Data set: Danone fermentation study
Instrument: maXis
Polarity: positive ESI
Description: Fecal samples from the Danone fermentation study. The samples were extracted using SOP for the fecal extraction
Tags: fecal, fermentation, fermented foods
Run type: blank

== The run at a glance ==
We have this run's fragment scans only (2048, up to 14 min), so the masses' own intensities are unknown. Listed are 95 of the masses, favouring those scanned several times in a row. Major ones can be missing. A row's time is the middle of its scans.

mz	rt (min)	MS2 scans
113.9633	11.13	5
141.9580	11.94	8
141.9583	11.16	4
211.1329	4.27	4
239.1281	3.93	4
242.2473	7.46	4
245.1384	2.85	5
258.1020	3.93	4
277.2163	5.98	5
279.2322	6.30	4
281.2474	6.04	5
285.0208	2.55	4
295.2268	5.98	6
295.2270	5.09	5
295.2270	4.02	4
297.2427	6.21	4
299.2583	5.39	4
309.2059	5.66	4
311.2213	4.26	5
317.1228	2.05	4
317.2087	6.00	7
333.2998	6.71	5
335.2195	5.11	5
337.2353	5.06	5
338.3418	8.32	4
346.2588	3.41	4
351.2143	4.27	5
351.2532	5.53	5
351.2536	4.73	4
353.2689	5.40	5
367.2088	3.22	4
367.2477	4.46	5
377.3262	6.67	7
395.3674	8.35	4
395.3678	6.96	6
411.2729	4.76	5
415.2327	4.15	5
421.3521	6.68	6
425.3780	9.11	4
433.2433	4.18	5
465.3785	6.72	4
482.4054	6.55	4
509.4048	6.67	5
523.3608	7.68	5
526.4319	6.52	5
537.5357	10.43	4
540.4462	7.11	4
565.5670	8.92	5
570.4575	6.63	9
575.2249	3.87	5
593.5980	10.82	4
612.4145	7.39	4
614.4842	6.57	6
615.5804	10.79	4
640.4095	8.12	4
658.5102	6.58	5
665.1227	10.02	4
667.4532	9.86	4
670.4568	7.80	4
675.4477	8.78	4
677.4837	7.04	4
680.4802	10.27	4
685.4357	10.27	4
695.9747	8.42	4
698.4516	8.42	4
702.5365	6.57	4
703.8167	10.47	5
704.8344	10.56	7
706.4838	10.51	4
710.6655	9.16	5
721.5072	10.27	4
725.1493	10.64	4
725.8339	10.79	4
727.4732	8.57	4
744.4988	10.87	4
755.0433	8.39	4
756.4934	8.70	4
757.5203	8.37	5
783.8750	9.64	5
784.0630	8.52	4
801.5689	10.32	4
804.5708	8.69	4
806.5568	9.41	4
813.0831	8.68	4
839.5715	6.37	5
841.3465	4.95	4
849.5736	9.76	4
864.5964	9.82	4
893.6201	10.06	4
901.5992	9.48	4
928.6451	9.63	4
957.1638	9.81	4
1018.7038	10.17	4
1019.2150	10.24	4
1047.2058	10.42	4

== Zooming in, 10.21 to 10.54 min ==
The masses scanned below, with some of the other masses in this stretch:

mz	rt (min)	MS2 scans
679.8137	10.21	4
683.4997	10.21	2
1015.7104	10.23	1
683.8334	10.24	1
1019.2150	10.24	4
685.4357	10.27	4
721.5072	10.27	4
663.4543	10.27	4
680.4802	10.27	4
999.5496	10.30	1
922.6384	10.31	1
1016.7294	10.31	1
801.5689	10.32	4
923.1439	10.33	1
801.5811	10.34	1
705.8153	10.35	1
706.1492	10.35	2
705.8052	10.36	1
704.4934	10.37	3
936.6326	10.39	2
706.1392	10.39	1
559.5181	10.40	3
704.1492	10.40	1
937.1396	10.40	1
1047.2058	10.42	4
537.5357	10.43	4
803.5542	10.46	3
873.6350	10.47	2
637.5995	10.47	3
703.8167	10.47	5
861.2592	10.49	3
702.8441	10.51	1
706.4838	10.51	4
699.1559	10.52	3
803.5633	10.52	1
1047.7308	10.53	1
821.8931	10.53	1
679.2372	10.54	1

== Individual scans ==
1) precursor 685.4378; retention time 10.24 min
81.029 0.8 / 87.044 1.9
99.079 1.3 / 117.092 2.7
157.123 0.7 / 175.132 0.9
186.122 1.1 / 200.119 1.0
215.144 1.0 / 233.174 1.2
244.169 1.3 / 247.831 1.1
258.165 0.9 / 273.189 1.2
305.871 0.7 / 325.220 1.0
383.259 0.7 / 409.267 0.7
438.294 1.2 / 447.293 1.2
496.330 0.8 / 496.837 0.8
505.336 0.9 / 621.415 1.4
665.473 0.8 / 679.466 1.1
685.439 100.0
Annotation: Ion formula probably C42H63NaO4P+. Another ion of the same compound would help confirm this.

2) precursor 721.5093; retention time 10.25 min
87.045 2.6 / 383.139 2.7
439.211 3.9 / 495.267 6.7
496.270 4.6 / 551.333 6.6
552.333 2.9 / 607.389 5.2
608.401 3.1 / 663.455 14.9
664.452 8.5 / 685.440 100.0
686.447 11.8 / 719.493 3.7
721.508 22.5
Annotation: Ion formula probably C44H70N2O4P+. Another ion of the same compound would help confirm this. Much of the strong signal is not assigned to this ion.

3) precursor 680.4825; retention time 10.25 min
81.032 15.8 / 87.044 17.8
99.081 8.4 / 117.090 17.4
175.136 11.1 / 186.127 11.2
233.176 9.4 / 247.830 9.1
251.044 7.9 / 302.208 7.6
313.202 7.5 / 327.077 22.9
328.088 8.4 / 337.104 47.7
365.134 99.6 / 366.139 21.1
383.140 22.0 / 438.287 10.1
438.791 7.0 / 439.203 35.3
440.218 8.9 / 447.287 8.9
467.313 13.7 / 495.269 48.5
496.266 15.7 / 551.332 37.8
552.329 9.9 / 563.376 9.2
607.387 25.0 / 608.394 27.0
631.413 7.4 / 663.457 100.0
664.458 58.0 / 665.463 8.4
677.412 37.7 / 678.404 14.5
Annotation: Ion formula probably C42H67NO4P+.

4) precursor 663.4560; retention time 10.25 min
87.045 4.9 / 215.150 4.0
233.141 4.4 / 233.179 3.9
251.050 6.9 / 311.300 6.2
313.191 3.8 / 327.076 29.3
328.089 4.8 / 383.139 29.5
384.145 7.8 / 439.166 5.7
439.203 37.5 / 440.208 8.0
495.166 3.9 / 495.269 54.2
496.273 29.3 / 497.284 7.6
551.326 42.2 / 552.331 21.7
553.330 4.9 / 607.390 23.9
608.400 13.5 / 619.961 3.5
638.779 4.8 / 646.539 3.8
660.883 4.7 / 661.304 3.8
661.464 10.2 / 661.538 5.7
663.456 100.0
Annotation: [M+H]+ of C42H63O4P, probably Tris(2,4-di-tert-butylphenyl)phosphate, CC(C)(C)c1ccc(OP(=O)(Oc2ccc(C(C)(C)C)cc2C(C)(C)C)Oc2ccc(C(C)(C)C)cc2C(C)(C)C)c(C(C)(C)C)c1. (p = 0.81).
Annotated peaks: 313.191: C17H30O3P+; 327.076: C18H16O4P+; 383.139: C22H24O4P+; 384.145: C22H25O4P+•; 439.203: C26H32O4P+; 496.273: C30H41O4P+•; 551.326: C34H48O4P+; 607.390: C38H56O4P+ loss of C4H8; 608.400: C38H57O4P+•; 663.456: C42H64O4P+ (precursor)
Chance of each structure for C42H63O4P [M+H]+: Tris(2,4-di-tert-butylphenyl)phosphate, CC(C)(C)c1ccc(OP(=O)(Oc2ccc(C(C)(C)C)cc2C(C)(C)C)Oc2ccc(C(C)(C)C)cc2C(C)(C)C)c(C(C)(C)C)c1: 81%; other: 19%

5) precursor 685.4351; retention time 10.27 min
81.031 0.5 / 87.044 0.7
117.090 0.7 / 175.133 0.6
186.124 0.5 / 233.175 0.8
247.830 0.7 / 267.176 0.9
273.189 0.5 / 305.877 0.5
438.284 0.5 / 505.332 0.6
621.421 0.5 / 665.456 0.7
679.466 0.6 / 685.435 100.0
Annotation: Elutes with scan 4, and together they fit one molecule, C42H63O4P, as [M+H]+ there and [M+Na]+ here. The ion is then C42H63NaO4P+.

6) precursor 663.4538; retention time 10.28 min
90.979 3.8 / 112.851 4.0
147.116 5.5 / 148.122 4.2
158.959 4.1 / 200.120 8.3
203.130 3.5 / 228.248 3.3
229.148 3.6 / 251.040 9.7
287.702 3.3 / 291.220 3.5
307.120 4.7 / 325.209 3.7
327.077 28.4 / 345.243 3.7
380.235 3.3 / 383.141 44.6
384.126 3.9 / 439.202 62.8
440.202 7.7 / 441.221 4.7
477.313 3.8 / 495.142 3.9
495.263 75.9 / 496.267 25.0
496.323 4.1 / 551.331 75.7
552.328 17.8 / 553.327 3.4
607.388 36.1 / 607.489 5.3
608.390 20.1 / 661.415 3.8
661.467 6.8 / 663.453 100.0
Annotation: [M+H]+ of C42H63O4P, probably Tris(2,4-di-tert-butylphenyl)phosphate, CC(C)(C)c1ccc(OP(=O)(Oc2ccc(C(C)(C)C)cc2C(C)(C)C)Oc2ccc(C(C)(C)C)cc2C(C)(C)C)c(C(C)(C)C)c1. (p = 0.81).
Annotated peaks: 147.116: C11H15+; 200.120: C14H16O+•; 327.077: C18H16O4P+; 383.141: C22H24O4P+; 439.202: C26H32O4P+; 477.313: C28H46O4P+; 495.263: C30H40O4P+; 607.388: C38H56O4P+ loss of C4H8; 663.453: C42H64O4P+ (precursor)
Chance of each structure for C42H63O4P [M+H]+: Tris(2,4-di-tert-butylphenyl)phosphate, CC(C)(C)c1ccc(OP(=O)(Oc2ccc(C(C)(C)C)cc2C(C)(C)C)Oc2ccc(C(C)(C)C)cc2C(C)(C)C)c(C(C)(C)C)c1: 81%; other: 19%

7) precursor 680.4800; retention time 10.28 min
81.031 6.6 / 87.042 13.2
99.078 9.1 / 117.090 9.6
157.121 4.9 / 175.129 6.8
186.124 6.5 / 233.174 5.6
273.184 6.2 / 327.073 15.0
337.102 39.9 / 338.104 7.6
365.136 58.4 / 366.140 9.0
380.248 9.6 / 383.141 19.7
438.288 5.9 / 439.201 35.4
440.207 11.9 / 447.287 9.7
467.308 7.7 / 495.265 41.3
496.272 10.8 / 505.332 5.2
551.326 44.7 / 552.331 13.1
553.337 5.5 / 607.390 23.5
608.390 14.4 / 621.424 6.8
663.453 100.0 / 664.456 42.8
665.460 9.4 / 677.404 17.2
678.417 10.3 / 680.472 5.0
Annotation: Appears at about the same time as scan 4, and the two masses fit one molecule, C42H63O4P, as [M+H]+ there and [M+NH4]+ here. [M+NH4]+ of C42H63O4P, probably Tris(2,4-di-tert-butylphenyl)phosphate, CC(C)(C)c1ccc(OP(=O)(Oc2ccc(C(C)(C)C)cc2C(C)(C)C)Oc2ccc(C(C)(C)C)cc2C(C)(C)C)c(C(C)(C)C)c1. (p = 0.78). Class: Organic phosphoric acids and derivatives.
Annotated peaks: 383.141: C22H24O4P+; 439.201: C26H32O4P+; 495.265: C30H40O4P+; 496.272: C30H41O4P+•; 551.326: C34H48O4P+; 607.390: C38H56O4P+ loss of C4H11N; 663.453: C42H64O4P+ loss of NH3; 680.472: C42H67NO4P+ (precursor)
Chance of each structure for C42H63O4P [M+NH4]+: Tris(2,4-di-tert-butylphenyl)phosphate, CC(C)(C)c1ccc(OP(=O)(Oc2ccc(C(C)(C)C)cc2C(C)(C)C)Oc2ccc(C(C)(C)C)cc2C(C)(C)C)c(C(C)(C)C)c1: 78%; other: 22%

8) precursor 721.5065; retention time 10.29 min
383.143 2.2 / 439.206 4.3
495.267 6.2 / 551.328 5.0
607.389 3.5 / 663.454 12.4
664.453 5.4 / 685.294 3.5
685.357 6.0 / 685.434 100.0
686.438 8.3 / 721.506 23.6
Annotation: Ion formula probably C44H70N2O4P+. Another ion of the same compound would help confirm this. Much of the strong signal is not assigned to this ion.

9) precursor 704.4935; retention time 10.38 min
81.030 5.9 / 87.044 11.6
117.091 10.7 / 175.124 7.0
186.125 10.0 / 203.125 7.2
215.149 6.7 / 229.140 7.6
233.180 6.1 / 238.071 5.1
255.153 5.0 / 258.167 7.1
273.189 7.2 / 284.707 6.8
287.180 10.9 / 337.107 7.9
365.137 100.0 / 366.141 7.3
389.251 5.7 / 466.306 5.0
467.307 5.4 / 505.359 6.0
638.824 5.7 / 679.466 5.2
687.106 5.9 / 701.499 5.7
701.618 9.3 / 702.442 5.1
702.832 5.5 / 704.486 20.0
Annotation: Small ions: 117.091 C6H13O2+, 87.044 C4H7O2+.

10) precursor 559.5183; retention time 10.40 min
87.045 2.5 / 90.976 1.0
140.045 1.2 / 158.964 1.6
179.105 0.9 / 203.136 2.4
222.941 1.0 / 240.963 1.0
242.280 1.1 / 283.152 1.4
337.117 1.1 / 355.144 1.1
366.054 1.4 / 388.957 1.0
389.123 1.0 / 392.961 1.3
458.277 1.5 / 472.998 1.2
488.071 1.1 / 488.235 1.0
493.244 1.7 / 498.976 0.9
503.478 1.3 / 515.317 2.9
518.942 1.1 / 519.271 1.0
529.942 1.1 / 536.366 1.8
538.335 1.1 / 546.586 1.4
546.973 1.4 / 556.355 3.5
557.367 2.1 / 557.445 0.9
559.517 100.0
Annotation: Composition C34H68N2NaO2+; not identified further. Another ion of the same compound would help confirm this.

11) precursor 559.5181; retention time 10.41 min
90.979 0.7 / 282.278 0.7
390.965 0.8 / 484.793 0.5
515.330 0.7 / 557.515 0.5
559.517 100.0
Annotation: Composition C34H68N2NaO2+; not identified further. Another ion of the same compound would help confirm this.

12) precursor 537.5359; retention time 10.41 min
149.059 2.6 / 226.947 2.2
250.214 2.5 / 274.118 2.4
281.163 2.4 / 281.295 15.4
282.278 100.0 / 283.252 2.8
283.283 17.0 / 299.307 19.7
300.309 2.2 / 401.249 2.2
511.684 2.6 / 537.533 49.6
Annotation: [M+H]+ of C34H68N2O2; a weak lead is N-[2-(hexadecanoylamino)ethyl]hexadecanamide, CCCCCCCCCCCCCCCC(=O)NCCNC(=O)CCCCCCCCCCCCCCC or something close to it. A better scan would help confirm this. (p = 0.70).
Annotated peaks: 281.295: C18H37N2+; 282.278: C18H36NO+; 537.533: C34H69N2O2+ (precursor)

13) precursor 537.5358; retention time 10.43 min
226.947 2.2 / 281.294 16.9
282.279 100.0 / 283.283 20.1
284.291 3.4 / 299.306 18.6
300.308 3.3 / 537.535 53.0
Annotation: [M+H]+ of C34H68N2O2; a weak lead is N-[2-(hexadecanoylamino)ethyl]hexadecanamide, CCCCCCCCCCCCCCCC(=O)NCCNC(=O)CCCCCCCCCCCCCCC or something close to it. (p = 0.68).
Annotated peaks: 281.294: C18H37N2+; 282.279: C18H36NO+; 299.306: C18H39N2O+; 537.535: C34H69N2O2+ (precursor)

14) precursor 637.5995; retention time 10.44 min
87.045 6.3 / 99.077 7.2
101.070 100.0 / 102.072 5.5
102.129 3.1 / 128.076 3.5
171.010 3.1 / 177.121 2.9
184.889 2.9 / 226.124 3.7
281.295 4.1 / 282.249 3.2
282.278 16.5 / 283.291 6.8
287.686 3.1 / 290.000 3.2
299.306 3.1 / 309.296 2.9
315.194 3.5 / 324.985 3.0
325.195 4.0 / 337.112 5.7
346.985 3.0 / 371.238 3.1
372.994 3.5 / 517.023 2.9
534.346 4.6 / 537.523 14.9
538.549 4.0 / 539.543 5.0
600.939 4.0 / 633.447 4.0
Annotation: Reads as inorganic or metal-containing ion. A better scan would help confirm this. (p = 0.78)

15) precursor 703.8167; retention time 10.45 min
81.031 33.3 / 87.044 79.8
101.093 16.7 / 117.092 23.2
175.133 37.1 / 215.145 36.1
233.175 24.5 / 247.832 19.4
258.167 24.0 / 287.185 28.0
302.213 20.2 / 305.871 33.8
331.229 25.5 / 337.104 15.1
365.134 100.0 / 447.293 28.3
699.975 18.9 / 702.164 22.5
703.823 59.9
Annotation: Small ions: 117.092 C6H13O2+, 87.044 C4H7O2+.

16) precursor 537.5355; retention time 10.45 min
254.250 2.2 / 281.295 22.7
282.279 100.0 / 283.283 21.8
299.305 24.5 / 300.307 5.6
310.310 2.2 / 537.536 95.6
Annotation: [M+H]+ of C34H68N2O2; a weak lead is N-[2-(hexadecanoylamino)ethyl]hexadecanamide, CCCCCCCCCCCCCCCC(=O)NCCNC(=O)CCCCCCCCCCCCCCC or something close to it. (p = 0.68).
Annotated peaks: 281.295: C18H37N2+; 282.279: C18H36NO+; 299.305: C18H39N2O+; 537.536: C34H69N2O2+ (precursor)

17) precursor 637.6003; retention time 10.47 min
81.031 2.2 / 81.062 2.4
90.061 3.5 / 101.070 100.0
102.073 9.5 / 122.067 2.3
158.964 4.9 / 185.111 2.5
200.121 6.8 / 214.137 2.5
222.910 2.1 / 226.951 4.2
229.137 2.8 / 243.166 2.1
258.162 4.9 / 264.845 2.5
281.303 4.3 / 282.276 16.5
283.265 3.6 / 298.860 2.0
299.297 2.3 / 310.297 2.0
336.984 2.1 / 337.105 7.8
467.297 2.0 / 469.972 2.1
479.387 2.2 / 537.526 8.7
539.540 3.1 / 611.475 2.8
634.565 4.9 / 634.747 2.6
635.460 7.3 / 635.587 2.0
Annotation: Reads as inorganic or metal-containing ion. A better scan would help confirm this. (p = 0.78)

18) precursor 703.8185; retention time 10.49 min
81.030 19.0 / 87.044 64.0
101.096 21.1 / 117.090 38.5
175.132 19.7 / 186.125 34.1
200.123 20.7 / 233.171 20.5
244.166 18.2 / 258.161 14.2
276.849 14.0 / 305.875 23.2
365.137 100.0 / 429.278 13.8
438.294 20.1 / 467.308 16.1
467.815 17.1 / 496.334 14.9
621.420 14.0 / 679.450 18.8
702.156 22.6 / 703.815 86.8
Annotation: Small ions: 101.096 C6H13O+, 87.044 C4H7O2+.

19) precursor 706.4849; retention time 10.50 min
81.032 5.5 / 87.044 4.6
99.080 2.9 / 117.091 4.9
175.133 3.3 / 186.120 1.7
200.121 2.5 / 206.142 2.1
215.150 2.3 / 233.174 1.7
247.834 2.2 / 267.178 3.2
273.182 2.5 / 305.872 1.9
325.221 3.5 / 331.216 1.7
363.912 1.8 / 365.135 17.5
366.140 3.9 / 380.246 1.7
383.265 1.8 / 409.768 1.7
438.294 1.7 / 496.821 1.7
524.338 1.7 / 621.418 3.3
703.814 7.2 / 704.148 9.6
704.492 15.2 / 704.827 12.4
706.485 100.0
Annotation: Small ions: 117.091 C6H13O2+, 87.044 C4H7O2+.

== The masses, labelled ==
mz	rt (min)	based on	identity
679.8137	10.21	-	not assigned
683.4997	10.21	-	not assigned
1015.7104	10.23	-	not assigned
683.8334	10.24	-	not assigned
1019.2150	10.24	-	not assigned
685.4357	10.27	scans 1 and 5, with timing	probably [M+Na]+ of the molecule that gives 663.4543 (likely Tris(2,4-di-tert-butylphenyl)phosphate), usually a lab contaminant
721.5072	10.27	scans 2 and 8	tentatively C44H70N2O4P+ (the spectrum may be mixed)
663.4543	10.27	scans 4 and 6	likely Tris(2,4-di-tert-butylphenyl)phosphate, C42H63O4P [M+H]+, usually a lab contaminant
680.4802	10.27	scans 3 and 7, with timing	probably [M+NH4]+ of the molecule that gives 663.4543 (likely Tris(2,4-di-tert-butylphenyl)phosphate), usually a lab contaminant
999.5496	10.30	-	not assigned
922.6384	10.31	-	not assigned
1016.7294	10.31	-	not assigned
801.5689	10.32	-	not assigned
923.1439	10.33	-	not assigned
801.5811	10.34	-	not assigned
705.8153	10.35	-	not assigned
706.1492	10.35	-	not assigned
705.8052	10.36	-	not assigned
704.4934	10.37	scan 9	not assigned
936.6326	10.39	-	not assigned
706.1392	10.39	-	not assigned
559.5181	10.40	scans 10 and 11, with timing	probably [M+Na]+ of the molecule that gives 537.5357 (tentatively N-[2-(hexadecanoylamino)ethyl]hexadecanamide or an isomer), usually a lab contaminant
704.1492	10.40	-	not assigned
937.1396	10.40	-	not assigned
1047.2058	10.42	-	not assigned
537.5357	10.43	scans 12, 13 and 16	tentatively N-[2-(hexadecanoylamino)ethyl]hexadecanamide or an isomer, C34H68N2O2 [M+H]+, usually a lab contaminant
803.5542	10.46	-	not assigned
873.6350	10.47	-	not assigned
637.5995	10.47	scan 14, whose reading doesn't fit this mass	not assigned
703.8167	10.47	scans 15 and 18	not assigned
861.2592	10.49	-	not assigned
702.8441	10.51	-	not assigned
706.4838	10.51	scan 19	not assigned
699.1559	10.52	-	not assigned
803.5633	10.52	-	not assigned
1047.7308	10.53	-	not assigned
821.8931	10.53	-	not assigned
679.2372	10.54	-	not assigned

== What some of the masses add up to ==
- At 10.27 min, 3 masses probably come from one molecule, likely Tris(2,4-di-tert-butylphenyl)phosphate (C42H63O4P), usually a lab contaminant: 663.4543 [M+H]+, 685.4357 [M+Na]+ and 680.4802 [M+NH4]+.
- At 10.43 min, 2 masses probably come from one molecule, tentatively N-[2-(hexadecanoylamino)ethyl]hexadecanamide or an isomer (C34H68N2O2), usually a lab contaminant: 537.5357 [M+H]+ and 559.5181 [M+Na]+.